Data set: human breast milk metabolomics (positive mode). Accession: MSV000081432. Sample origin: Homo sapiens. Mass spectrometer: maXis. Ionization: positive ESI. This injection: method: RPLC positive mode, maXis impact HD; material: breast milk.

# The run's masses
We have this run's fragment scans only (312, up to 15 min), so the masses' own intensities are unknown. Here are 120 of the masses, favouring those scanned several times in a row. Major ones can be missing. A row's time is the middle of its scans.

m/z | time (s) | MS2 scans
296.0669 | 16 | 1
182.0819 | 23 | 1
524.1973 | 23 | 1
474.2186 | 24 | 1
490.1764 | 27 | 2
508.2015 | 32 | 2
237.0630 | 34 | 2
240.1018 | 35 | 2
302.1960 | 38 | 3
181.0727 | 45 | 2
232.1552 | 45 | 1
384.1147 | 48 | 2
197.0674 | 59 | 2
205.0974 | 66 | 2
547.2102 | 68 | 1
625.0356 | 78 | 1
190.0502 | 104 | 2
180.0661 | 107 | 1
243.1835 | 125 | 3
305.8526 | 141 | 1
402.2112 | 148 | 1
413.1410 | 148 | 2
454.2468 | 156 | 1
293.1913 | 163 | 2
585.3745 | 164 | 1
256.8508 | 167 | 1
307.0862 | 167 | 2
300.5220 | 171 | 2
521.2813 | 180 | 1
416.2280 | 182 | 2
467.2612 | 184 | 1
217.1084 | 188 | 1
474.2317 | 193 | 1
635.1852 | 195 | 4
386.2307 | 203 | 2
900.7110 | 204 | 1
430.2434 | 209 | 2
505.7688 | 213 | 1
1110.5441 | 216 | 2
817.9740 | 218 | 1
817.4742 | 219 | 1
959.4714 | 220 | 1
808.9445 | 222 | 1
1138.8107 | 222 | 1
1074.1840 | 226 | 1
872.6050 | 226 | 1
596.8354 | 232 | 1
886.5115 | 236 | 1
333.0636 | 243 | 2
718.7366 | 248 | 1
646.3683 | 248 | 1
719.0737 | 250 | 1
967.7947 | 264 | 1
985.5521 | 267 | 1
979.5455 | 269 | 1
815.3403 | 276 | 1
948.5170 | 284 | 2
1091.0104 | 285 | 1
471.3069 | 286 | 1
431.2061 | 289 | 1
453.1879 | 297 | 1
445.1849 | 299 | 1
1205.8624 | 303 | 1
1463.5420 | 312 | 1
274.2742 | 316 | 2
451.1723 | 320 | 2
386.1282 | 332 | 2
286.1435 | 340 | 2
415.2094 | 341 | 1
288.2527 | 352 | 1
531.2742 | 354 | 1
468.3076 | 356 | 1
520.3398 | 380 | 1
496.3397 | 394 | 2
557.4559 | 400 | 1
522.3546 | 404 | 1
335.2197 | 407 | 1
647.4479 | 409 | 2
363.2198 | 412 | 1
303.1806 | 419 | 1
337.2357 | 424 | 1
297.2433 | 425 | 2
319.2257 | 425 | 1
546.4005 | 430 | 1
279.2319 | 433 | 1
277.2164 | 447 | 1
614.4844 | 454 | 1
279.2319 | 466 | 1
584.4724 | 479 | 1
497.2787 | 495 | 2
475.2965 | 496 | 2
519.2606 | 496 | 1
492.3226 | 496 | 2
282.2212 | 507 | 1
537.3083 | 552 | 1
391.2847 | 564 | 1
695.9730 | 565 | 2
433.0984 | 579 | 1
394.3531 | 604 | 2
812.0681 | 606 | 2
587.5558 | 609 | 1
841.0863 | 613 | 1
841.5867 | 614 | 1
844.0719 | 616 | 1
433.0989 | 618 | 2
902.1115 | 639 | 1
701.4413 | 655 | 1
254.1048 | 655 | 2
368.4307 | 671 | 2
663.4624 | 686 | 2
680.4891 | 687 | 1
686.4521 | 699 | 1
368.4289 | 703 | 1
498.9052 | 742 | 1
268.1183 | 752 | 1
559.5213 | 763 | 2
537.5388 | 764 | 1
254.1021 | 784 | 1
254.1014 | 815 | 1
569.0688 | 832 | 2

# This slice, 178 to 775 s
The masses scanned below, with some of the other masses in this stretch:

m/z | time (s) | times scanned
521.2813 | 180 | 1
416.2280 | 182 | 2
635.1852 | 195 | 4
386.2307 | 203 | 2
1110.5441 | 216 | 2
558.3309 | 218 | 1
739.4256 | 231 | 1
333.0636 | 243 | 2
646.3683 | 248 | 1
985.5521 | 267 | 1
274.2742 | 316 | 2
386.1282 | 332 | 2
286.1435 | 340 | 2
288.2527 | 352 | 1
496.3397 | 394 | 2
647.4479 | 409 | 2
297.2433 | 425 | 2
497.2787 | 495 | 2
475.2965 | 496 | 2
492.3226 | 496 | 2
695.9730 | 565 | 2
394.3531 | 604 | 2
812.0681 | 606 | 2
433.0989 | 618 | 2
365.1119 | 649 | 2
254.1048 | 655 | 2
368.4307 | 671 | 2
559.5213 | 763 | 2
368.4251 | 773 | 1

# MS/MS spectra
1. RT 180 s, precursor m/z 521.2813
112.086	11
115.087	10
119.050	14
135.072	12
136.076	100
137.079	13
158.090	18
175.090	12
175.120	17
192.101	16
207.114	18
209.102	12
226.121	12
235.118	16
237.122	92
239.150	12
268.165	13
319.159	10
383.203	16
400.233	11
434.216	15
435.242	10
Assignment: Small ions: 115.087 C5H11N2O+.

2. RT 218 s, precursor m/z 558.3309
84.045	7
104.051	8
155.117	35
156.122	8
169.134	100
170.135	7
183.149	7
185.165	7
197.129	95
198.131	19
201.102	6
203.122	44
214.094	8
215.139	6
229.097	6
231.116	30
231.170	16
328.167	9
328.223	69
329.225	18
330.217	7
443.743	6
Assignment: Small ions: 104.051 C7H6N+, 84.045 C4H6NO+.

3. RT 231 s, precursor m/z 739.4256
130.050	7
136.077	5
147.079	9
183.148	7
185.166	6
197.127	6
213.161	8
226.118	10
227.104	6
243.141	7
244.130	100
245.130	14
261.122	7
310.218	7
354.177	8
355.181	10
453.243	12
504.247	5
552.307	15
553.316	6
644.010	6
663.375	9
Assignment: Unknown.

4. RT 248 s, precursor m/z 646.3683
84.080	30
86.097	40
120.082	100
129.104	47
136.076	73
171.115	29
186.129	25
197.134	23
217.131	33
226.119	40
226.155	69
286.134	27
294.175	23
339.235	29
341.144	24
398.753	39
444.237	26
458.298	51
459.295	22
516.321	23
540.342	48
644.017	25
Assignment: Small ions: 86.097 C5H12N+, 84.080 C5H10N+. Commonly read as 86.097 (leucine or isoleucine immonium), 84.080 (lysine or pipecolate immonium), though other structures fit.

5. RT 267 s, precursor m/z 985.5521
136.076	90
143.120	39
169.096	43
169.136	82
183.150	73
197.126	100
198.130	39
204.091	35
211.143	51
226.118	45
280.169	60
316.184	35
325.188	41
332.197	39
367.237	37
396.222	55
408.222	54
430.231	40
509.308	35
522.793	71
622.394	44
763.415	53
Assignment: Small ions: 169.136 C9H17N2O+.

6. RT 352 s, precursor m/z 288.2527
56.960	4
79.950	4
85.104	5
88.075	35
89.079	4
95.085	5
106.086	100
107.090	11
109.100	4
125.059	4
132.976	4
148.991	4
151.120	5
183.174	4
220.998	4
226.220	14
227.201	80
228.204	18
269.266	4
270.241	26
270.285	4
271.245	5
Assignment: [M+H]+ of C16H33NO3; a weak lead is Lauryl diethanolamide, CCCCCCCCCCCC(=O)N(CCO)CCO or something close to it. Confidence 0.66. Likely class: Fatty Acyls.
Peak assignments:
  270.241 C16H32NO2+ (H2O lost)
  227.201 C14H27O2+ (C2H7NO lost)
  106.086 C4H12NO2+ (C12H22O lost)
  95.085 C7H11+
  88.075 C4H10NO+

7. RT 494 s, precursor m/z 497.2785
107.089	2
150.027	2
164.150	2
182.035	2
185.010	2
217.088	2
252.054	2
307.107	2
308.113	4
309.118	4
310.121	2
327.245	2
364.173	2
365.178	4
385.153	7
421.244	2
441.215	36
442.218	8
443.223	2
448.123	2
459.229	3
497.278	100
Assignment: Tentatively bis(2,4-ditert-butylphenyl) hydrogen phosphate, CC(C)(C)c1ccc(OP(=O)(O)Oc2ccc(C(C)(C)C)cc2C(C)(C)C)c(C(C)(C)C)c1 (C28H43O4P, [M+Na]+). Confidence 0.54. Likely class: Organic phosphoric acids and derivatives. Another ion of the same compound would help confirm this.
Peak assignments:
  497.278 precursor
  441.215 C24H35NaO4P+ (C4H8 lost)
  385.153 C20H27NaO4P+ (C8H16 lost)

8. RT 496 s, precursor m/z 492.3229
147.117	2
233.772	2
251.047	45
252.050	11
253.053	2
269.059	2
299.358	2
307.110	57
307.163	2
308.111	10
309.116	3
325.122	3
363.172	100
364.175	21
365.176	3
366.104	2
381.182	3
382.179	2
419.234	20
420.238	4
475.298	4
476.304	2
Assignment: Appears at about the same time as scan 7, and together they fit one molecule, C28H43O4P, as [M+Na]+ there and [M+NH4]+ here. Tentatively bis(2,4-ditert-butylphenyl) hydrogen phosphate, CC(C)(C)c1ccc(OP(=O)(O)Oc2ccc(C(C)(C)C)cc2C(C)(C)C)c(C(C)(C)C)c1 (C28H43O4P, [M+NH4]+). Confidence 0.62. Likely class: Organic phosphoric acids and derivatives.
Peak assignments:
  475.298 C28H44O4P+ (NH3 lost)
  419.234 C24H36O4P+ (C4H11N lost)
  363.172 C20H28O4P+ (C8H19N lost)
  307.110 C16H20O4P+ (C12H27N lost)
  251.047 C12H12O4P+
Chance of each structure for C28H43O4P [M+NH4]+:
  bis(2,4-ditert-butylphenyl) hydrogen phosphate, CC(C)(C)c1ccc(OP(=O)(O)Oc2ccc(C(C)(C)C)cc2C(C)(C)C)c(C(C)(C)C)c1 (62%)
  bis(2,6-ditert-butylphenyl) hydrogen phosphate, CC(C)(C)c1cccc(C(C)(C)C)c1OP(=O)(O)Oc1c(C(C)(C)C)cccc1C(C)(C)C (4%)
  bis(3,5-ditert-butylphenyl) hydrogen phosphate, CC(C)(C)c1cc(OP(=O)(O)Oc2cc(C(C)(C)C)cc(C(C)(C)C)c2)cc(C(C)(C)C)c1 (3%)
  other (31%)

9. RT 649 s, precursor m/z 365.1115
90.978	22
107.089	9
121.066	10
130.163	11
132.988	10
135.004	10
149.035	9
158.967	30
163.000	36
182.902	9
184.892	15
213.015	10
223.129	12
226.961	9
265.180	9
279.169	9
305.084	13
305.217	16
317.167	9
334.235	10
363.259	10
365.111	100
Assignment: No confident match or formula.

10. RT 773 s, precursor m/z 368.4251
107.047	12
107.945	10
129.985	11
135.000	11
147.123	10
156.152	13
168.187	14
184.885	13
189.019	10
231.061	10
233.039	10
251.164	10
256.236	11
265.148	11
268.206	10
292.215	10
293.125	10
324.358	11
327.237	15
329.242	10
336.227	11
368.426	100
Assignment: Ion formula probably C25H54N+. Some main peaks are unassigned, so the spectrum may be mixed.

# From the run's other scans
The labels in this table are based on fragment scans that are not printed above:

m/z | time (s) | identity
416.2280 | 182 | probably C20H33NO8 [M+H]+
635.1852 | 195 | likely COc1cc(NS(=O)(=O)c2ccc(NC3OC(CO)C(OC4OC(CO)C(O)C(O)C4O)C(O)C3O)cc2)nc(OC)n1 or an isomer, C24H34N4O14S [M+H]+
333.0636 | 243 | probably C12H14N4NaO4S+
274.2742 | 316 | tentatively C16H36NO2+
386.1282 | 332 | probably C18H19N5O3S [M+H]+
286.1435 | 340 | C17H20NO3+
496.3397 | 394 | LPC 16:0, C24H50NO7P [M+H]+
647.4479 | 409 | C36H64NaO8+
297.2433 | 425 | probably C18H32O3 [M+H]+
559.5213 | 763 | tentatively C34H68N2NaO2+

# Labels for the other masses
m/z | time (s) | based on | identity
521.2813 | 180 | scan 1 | unassigned
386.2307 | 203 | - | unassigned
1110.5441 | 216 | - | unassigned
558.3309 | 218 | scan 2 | unassigned
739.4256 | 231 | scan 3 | unassigned
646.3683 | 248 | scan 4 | unassigned
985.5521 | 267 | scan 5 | unassigned
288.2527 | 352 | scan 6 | tentatively Lauryl diethanolamide or an isomer, C16H33NO3 [M+H]+, usually a lab contaminant
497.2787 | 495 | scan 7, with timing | probably [M+Na]+ of the molecule that gives 492.3226 (C28H43O4P), usually a lab contaminant
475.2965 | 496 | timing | probably [M+H]+ of the molecule that gives 492.3226 (C28H43O4P), usually a lab contaminant
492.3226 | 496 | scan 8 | tentatively bis(2,4-ditert-butylphenyl) hydrogen phosphate, C28H43O4P [M+NH4]+, usually a lab contaminant
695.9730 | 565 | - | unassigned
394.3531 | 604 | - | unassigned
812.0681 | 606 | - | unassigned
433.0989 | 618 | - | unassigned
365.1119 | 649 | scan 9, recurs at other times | unassigned (perhaps background, or a peak's tail)
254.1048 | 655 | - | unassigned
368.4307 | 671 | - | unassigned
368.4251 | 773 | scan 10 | tentatively C25H54N+ (the spectrum may be mixed)

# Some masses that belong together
- At 496 s, 3 masses probably come from one molecule, tentatively bis(2,4-ditert-butylphenyl) hydrogen phosphate (C28H43O4P), usually a lab contaminant: 492.3226 [M+NH4]+, 475.2965 [M+H]+ and 497.2787 [M+Na]+.